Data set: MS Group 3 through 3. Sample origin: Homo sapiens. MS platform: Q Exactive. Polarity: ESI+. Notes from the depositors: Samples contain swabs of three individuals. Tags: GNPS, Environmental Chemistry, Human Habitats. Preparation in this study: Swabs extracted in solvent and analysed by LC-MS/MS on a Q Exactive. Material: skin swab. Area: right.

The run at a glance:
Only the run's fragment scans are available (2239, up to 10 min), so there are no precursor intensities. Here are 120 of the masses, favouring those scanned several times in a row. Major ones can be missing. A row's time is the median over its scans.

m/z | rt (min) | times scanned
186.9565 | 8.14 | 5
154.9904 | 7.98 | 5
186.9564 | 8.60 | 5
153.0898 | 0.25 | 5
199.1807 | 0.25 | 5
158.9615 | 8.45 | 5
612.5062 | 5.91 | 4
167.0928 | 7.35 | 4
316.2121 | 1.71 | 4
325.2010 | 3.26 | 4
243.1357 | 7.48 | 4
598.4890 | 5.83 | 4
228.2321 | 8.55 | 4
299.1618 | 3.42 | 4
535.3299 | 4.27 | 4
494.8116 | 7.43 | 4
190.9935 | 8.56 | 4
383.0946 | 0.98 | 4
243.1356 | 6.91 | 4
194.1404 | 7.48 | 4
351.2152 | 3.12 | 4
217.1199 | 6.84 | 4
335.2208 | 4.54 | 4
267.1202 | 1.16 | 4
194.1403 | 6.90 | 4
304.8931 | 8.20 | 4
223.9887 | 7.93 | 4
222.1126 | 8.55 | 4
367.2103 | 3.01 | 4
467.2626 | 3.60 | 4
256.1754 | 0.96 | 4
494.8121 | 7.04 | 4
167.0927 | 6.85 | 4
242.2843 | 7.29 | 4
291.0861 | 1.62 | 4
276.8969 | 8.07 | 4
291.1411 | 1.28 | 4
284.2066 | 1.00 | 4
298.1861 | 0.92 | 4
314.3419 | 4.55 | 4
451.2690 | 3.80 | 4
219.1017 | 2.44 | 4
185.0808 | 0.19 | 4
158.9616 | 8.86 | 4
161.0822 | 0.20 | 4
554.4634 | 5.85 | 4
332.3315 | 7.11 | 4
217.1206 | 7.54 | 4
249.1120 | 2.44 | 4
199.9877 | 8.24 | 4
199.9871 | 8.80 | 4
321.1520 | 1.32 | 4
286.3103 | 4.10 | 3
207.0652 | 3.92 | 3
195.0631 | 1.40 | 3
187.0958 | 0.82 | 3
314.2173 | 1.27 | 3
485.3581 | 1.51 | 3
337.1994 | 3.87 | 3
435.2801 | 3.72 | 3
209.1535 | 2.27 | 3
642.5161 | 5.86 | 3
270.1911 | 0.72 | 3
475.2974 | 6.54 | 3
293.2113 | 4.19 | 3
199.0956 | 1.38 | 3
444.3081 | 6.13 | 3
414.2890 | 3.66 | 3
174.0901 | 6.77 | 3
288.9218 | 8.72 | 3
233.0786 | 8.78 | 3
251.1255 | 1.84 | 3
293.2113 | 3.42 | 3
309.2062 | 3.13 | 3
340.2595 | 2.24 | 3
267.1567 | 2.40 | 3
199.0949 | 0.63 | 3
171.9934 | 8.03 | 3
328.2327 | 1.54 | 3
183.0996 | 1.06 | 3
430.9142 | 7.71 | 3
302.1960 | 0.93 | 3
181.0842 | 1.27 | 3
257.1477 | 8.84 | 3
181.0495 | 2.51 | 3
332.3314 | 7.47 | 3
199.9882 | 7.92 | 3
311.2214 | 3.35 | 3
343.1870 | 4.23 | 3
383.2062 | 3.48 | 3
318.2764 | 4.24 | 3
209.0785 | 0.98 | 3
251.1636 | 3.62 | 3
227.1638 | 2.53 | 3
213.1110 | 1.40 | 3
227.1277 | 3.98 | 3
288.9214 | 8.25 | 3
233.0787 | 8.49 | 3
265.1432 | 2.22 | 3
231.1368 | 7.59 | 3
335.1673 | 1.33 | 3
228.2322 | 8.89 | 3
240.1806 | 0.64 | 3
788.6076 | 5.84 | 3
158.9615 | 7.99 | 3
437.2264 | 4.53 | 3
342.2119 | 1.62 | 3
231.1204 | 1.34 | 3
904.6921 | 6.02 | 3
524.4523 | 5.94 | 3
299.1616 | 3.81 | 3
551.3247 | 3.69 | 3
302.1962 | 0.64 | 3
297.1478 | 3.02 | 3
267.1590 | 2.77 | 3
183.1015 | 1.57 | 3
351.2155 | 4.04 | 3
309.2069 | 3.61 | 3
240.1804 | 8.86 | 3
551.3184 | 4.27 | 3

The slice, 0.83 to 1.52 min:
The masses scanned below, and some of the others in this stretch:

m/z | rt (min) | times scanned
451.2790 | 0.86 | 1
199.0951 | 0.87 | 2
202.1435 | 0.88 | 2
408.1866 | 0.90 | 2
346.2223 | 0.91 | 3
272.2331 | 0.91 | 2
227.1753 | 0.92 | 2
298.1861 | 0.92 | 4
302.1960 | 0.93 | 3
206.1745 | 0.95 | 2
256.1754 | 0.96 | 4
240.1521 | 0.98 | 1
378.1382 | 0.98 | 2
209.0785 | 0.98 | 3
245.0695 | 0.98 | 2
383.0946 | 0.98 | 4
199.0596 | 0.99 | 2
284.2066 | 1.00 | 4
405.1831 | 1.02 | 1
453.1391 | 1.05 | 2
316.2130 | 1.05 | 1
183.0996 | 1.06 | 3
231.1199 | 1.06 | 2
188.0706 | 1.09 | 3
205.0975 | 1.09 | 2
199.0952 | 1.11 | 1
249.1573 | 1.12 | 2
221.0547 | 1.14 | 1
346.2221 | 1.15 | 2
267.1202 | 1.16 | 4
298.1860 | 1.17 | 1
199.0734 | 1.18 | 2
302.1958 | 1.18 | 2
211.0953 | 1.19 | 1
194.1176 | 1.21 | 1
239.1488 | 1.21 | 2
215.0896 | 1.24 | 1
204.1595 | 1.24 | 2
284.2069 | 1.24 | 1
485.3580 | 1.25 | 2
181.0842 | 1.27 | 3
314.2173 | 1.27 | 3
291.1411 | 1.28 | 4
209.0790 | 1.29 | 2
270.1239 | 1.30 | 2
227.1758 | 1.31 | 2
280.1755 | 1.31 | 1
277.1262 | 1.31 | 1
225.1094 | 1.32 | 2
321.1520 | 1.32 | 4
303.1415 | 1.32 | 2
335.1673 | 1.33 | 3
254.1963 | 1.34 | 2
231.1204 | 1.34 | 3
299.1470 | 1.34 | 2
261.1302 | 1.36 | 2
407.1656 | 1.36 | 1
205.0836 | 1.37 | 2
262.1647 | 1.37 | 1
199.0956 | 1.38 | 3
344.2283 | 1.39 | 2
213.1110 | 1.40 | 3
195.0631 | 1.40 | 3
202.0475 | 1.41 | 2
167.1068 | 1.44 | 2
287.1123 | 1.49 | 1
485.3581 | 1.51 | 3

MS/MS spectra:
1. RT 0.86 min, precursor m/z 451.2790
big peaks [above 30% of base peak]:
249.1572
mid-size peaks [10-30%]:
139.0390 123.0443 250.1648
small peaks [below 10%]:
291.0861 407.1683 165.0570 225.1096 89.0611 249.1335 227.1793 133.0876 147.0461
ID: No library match. No confident formula. By mass alone: 139.0390 C7H7O3+, 123.0443 C7H7O2+.

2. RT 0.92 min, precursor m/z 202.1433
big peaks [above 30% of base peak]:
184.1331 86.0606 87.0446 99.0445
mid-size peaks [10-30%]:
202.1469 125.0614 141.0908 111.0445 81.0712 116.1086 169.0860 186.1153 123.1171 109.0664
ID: C10H20NO3+; most likely C10H19NO3 as [M+H]+. No structure assigned.
Peak formulas, by exact mass: 86.0606: C4H8NO+; 87.0446: C4H7O2+; 99.0445: C5H7O2+; 111.0445: C6H7O2+; 123.1171: C9H15+ loss of CH5NO3; 141.0908: C8H13O2+ loss of C2H7NO; 184.1331: C10H18NO2+ loss of H2O

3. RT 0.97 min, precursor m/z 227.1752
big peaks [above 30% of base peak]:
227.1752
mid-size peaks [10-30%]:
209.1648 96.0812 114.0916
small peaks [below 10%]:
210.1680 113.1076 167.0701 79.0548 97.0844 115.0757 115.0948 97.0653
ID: Composition C12H23N2O2+; not identified further.
Peak formulas, by exact mass: 79.0548: C6H7+; 96.0812: C6H10N+; 113.1076: C6H13N2+; 114.0916: C6H12NO+; 115.0757: C6H11O2+; 209.1648: C12H21N2O+ loss of H2O; 227.1752: C12H23N2O2+ precursor

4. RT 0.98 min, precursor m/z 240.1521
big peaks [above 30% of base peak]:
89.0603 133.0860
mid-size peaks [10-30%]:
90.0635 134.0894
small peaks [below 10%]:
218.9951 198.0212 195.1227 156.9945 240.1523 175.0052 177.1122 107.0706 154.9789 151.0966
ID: [M+H]+ of C10H22O6, probably pentaethylene glycol, OCCOCCOCCOCCOCCO. The selected precursor is its M+1 isotope peak.

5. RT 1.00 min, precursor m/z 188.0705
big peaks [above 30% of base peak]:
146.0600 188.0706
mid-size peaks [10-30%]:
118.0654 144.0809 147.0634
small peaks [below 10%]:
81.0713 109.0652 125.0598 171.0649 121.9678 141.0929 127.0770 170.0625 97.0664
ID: Composition C11H10NO2+; not identified further.
Peak formulas, by exact mass: 118.0654: C8H8N+ loss of C3H2O2; 144.0809: C10H10N+ loss of CO2; 146.0600: C9H8NO+ loss of C2H2O; 188.0706: C11H10NO2+ precursor

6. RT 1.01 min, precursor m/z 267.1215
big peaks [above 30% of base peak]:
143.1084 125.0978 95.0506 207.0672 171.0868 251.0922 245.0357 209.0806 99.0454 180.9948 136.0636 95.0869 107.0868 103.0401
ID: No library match. No confident formula.

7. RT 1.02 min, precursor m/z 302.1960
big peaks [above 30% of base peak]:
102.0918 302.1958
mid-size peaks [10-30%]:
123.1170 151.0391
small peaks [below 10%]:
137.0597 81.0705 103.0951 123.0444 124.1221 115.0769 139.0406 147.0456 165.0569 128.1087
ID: [M+H]+ of C15H27NO5, probably CC1(C)CC(OC(=O)CCC(=O)O)CC(C)(C)N1CCO.
Peak formulas, by exact mass: 81.0705: C6H9+; 102.0918: C5H12NO+; 123.0444: C7H7O2+; 123.1170: C9H15+; 137.0597: C8H9O2+; 151.0391: C8H7O3+; 302.1958: C15H28NO5+ precursor
Possible structures for C15H27NO5 [M+H]+ (probability): CC1(C)CC(OC(=O)CCC(=O)O)CC(C)(C)N1CCO: 0.71; other: 0.29

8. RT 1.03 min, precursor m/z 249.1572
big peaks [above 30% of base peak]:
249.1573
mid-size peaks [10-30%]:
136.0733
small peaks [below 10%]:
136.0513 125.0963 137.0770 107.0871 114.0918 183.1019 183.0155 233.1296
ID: Composition C12H22N2NaO2+; not identified further.
Peak formulas, by exact mass: 114.0918: C6H12NO+; 125.0963: C8H13O+; 136.0513: C8H8O2+•; 136.0733: C6H11NNaO+; 249.1573: C12H22N2NaO2+ precursor

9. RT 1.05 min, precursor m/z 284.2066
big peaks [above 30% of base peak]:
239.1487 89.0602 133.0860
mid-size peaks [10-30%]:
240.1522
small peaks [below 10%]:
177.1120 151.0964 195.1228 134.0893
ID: [M+NH4]+ of C12H26O6; best candidate, uncertain: 3,6,9,12,15-Pentaoxaheptadecan-1-ol, CCOCCOCCOCCOCCOCCO.
Peak formulas, by exact mass: 89.0602: C4H9O2+; 151.0964: C6H15O4+; 195.1228: C8H19O5+ loss of C4H11NO; 239.1487: C10H23O6+ loss of C2H7N
Possible structures for C12H26O6 [M+NH4]+ (probability): 3,6,9,12,15-Pentaoxaheptadecan-1-ol, CCOCCOCCOCCOCCOCCO: 0.55; other: 0.45

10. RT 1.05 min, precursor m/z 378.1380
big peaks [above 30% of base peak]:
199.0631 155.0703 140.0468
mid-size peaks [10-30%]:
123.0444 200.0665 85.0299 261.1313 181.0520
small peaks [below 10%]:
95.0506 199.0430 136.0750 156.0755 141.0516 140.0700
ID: Composition C15H24NO10+; not identified further.
Peak formulas, by exact mass: 123.0444: C7H7O2+; 140.0468: C7H8O3+•; 155.0703: C8H11O3+; 181.0520: C12H7NO+•; 199.0631: C12H9NO2+•

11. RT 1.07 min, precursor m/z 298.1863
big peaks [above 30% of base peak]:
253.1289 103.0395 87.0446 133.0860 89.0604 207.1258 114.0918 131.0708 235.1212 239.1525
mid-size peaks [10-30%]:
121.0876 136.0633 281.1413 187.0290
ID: Ion formula probably C12H28NO7+.
Peak formulas, by exact mass: 87.0446: C4H7O2+; 89.0604: C4H9O2+; 103.0395: C4H7O3+; 131.0708: C6H11O3+; 207.1258: C12H17NO2+•; 253.1289: C10H21O7+ loss of C2H7N

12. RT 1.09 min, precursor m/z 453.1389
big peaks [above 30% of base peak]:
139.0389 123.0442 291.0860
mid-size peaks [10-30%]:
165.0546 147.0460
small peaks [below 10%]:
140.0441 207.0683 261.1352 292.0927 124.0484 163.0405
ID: Tentatively Catechin 7-O-glucopyranoside, OCC1OC(Oc2cc(O)c3c(c2)OC(c2ccc(O)c(O)c2)C(O)C3)C(O)C(O)C1O or a related isomer (C21H24O11, [M+H]+).
Peak formulas, by exact mass: 123.0442: C7H7O2+; 139.0389: C7H7O3+; 165.0546: C9H9O3+; 291.0860: C15H15O6+

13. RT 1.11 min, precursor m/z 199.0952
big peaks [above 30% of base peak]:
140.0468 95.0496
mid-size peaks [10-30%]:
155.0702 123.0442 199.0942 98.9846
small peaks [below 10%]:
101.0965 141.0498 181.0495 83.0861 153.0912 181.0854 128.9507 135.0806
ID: Ion formula probably C10H15O4+. A better scan would help confirm this.
Peak formulas, by exact mass: 83.0861: C6H11+; 95.0496: C6H7O+; 101.0965: C6H13O+ loss of C4H2O3; 123.0442: C7H7O2+ loss of C3H8O2; 135.0806: C9H11O+ loss of CH2O2 + H2O; 140.0468: C7H8O3+•; 153.0912: C9H13O2+ loss of CH2O2; 155.0702: C8H11O3+ loss of C2H4O; 181.0854: C10H13O3+ loss of H2O

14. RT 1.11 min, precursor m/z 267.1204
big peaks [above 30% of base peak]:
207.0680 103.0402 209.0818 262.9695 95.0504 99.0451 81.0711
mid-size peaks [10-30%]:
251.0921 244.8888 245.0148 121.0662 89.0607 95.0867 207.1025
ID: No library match. No confident formula.

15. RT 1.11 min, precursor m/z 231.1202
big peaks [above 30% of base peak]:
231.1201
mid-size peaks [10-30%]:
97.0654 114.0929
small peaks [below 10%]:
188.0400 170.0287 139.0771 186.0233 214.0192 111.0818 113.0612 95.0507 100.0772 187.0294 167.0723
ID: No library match. No confident formula.

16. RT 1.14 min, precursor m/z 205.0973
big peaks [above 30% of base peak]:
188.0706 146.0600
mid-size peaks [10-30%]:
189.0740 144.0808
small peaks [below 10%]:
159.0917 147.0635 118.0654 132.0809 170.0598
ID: Level 2: Tryptophan | C11H12N2O2 | [M+H]+ | NC(Cc1c[nH]c2ccccc12)C(=O)O Could also be O=C(O)CNCc1c[nH]c2ccccc12.
Peak formulas, by exact mass: 118.0654: C8H8N+ loss of C3H5NO2; 132.0809: C9H10N+ loss of C2H3NO2; 144.0808: C10H10N+ loss of CH3NO2; 146.0600: C9H8NO+ loss of C2H5NO; 159.0917: C10H11N2+ loss of CH2O2; 170.0598: C11H8NO+ loss of H2O + NH3; 188.0706: C11H10NO2+ loss of NH3

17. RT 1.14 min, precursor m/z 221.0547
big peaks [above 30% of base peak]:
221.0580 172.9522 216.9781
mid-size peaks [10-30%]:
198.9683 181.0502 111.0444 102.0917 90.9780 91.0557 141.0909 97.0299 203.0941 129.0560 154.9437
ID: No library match. No confident formula. By mass alone: 111.0444 C6H7O2+.

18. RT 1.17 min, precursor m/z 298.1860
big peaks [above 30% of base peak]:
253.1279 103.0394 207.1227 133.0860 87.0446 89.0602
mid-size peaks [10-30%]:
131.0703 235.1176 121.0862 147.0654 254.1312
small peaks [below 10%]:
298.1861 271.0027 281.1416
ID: C12H28NO7+; most likely C12H24O7 as [M+NH4]+. No structure assigned. Class: Carboxylic acids and derivatives.
Peak formulas, by exact mass: 87.0446: C4H7O2+; 89.0602: C4H9O2+; 103.0394: C4H7O3+; 121.0862: C5H13O3+; 131.0703: C6H11O3+; 147.0654: C6H11O4+; 207.1227: C9H19O5+ loss of C3H9NO2; 235.1176: C10H19O6+; 253.1279: C10H21O7+ loss of C2H7N; 298.1861: C12H28NO7+ precursor
Possible structures for C12H24O7 [M+NH4]+ (probability): CCOC(=O)COCCOCCOCCOCCO: 0.48; other: 0.52

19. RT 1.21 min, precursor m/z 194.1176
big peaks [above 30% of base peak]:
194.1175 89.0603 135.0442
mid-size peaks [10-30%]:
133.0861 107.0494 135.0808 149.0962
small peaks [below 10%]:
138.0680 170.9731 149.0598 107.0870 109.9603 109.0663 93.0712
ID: Composition C11H16NO2+; not identified further.
Peak formulas, by exact mass: 107.0494: C7H7O+ loss of C4H9NO; 135.0442: C8H7O2+ loss of C3H9N; 135.0808: C9H11O+ loss of C2H5NO; 138.0680: C8H10O2+•; 149.0598: C9H9O2+ loss of C2H7N; 149.0962: C10H13O+ loss of CH3NO; 194.1175: C11H16NO2+ precursor

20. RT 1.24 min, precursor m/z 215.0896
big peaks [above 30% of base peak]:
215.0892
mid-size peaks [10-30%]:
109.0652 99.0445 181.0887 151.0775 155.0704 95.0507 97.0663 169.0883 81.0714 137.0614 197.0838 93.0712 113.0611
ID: Ion formula probably C8H16NaO5+. This spectrum alone may not be enough to confirm it.

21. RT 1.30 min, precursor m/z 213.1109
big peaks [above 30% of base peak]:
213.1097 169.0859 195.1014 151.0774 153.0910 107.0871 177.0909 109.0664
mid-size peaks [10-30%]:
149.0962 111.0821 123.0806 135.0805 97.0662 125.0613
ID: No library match. No confident formula. Neutral losses: H2O to 195.1014, 2 H2O to 177.0909, C2H4O2 to 153.0910, CH2O2 + H2O to 149.0962. By mass alone: 149.0962 C10H13O+, 135.0805 C9H11O+, 123.0806 C8H11O+.

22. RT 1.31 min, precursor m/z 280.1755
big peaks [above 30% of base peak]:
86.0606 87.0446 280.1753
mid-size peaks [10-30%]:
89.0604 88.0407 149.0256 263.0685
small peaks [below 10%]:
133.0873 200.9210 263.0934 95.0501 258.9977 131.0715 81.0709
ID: Ion formula probably C12H26NO6+. Another ion of the same compound would help confirm this.
Peak formulas, by exact mass: 81.0709: C6H9+; 86.0606: C4H8NO+; 87.0446: C4H7O2+; 89.0604: C4H9O2+; 95.0501: C6H7O+; 280.1753: C12H26NO6+ precursor

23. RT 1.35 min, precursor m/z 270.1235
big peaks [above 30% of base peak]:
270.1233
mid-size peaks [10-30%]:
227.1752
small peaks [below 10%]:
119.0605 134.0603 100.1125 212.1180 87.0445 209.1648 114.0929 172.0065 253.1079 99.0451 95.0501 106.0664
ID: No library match. No confident formula. By mass alone: 119.0605 C7H7N2+, 100.1125 C6H14N+, 87.0445 C4H7O2+.

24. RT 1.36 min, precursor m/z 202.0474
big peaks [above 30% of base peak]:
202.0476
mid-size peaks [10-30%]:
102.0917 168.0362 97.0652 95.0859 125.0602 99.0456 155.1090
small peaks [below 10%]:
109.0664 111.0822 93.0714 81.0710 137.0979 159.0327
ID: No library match. No confident formula. By mass alone: 125.0602 C7H9O2+.

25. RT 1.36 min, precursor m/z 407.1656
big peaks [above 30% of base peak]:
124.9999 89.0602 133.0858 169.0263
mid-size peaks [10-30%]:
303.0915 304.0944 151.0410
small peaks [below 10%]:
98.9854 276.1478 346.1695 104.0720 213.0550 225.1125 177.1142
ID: C14H32O11P+; most likely C14H31O11P as [M+H]+. No structure assigned.
Peak formulas, by exact mass: 89.0602: C4H9O2+; 124.9999: C2H6O4P+; 169.0263: C4H10O5P+; 213.0550: C13H9O3+; 225.1125: C12H17O4+
Possible structures for C14H31O11P [M+H]+ (probability): O=P(O)(O)OCCOCCOCCOCCOCCOCCOCCO (in silico): 0.20; other: 0.80

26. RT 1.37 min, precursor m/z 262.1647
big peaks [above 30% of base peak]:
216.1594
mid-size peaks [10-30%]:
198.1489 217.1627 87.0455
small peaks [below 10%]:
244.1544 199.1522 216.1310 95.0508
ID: C12H24NO5+; most likely C12H23NO5 as [M+H]+. No structure assigned.
Peak formulas, by exact mass: 198.1489: C11H20NO2+ loss of CH2O2 + H2O; 216.1594: C11H22NO3+ loss of CH2O2; 244.1544: C12H22NO4+ loss of H2O

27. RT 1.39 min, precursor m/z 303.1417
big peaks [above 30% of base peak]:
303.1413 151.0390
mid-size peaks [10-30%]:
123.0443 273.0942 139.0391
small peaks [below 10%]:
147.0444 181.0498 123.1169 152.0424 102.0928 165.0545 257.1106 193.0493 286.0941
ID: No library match. No confident formula. By mass alone: 123.1169 C9H15+, 123.0443 C7H7O2+.

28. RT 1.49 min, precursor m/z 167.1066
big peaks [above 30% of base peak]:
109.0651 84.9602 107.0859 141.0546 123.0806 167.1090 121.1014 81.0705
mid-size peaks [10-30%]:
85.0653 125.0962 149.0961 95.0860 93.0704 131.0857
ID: C10H15O2+; most likely C10H14O2 as [M+H]+. No structure assigned.
Peak formulas, by exact mass: 81.0705: C6H9+ loss of C4H6O2; 85.0653: C5H9O+ loss of C5H6O; 93.0704: C7H9+ loss of C3H6O2; 95.0860: C7H11+ loss of C3H4O2; 107.0859: C8H11+ loss of C2H4O2; 109.0651: C7H9O+ loss of C3H6O; 121.1014: C9H13+ loss of CH2O2; 123.0806: C8H11O+ loss of C2H4O; 125.0962: C8H13O+ loss of C2H2O; 131.0857: C10H11+ loss of 2 H2O; 149.0961: C10H13O+ loss of H2O

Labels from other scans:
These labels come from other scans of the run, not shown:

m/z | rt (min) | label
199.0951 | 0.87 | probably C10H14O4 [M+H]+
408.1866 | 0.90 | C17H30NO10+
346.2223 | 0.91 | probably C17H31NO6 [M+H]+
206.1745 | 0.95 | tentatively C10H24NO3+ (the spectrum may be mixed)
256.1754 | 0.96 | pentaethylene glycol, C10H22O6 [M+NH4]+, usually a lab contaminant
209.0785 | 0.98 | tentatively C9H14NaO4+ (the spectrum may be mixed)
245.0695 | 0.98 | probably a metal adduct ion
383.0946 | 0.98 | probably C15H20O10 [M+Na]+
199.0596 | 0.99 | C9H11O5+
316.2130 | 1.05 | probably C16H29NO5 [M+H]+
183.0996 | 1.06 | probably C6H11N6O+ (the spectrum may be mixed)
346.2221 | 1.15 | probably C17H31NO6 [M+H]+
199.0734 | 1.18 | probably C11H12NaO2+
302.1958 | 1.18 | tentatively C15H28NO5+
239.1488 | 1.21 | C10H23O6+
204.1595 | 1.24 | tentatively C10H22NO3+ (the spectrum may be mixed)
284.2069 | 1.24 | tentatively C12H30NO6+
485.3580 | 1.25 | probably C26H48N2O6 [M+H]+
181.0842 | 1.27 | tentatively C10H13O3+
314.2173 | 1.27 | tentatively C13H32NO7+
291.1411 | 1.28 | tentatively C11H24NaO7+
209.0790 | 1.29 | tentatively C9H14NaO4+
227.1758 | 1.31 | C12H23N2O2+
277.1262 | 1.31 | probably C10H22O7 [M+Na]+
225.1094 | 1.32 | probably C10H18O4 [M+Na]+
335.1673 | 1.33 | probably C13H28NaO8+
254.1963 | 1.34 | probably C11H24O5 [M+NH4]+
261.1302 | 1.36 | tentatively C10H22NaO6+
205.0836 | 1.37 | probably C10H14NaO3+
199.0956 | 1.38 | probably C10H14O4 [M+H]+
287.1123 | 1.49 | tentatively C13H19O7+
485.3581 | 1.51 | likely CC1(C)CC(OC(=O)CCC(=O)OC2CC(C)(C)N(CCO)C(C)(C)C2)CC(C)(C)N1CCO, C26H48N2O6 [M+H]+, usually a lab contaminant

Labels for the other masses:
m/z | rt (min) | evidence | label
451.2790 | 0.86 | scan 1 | unknown
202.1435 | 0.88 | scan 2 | probably C10H19NO3 [M+H]+
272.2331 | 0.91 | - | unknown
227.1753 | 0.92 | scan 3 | C12H23N2O2+
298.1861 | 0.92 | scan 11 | tentatively C12H28NO7+
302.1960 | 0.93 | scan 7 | likely CC1(C)CC(OC(=O)CCC(=O)O)CC(C)(C)N1CCO, C15H27NO5 [M+H]+, usually a lab contaminant
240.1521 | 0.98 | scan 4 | perhaps an isotope peak of C10H23O6+
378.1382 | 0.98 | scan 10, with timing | probably [M+NH4]+ of the molecule that gives 383.0946 (C15H20O10)
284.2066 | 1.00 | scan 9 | tentatively 3,6,9,12,15-Pentaoxaheptadecan-1-ol, C12H26O6 [M+NH4]+, usually a lab contaminant
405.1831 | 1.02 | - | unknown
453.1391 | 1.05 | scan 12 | tentatively Catechin 7-O-glucopyranoside or an isomer, C21H24O11 [M+H]+
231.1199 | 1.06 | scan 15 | unknown
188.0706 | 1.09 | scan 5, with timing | probably [M+H-NH3]+ of the molecule that gives 205.0975 (putatively Tryptophan or an isomer)
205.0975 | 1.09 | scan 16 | putatively Tryptophan or an isomer, C11H12N2O2 [M+H]+
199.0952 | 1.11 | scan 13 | tentatively C10H15O4+
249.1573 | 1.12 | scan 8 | C12H22N2NaO2+
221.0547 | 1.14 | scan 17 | unknown
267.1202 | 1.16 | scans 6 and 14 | unknown
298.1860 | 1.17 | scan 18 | probably C12H24O7 [M+NH4]+
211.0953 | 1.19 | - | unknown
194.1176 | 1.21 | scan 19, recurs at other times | C11H16NO2+ (perhaps background, or a peak's tail)
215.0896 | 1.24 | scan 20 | tentatively C8H16NaO5+
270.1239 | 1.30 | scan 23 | unknown
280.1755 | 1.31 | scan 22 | tentatively C12H26NO6+
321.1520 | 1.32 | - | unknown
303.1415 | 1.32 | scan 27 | unknown
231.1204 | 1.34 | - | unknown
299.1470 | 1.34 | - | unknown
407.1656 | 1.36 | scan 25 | probably C14H31O11P [M+H]+
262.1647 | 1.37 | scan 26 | probably C12H23NO5 [M+H]+
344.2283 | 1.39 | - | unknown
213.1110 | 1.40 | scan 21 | unknown
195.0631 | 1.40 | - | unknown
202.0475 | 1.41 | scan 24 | unknown
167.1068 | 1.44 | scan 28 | probably C10H14O2 [M+H]+

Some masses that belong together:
- At 0.98 min, 2 masses probably come from one molecule, C15H20O10: 383.0946 [M+Na]+ and 378.1382 [M+NH4]+.
- At 1.09 min, 2 masses probably come from one molecule, putatively Tryptophan or an isomer (C11H12N2O2): 205.0975 [M+H]+ and 188.0706 [M+H-NH3]+.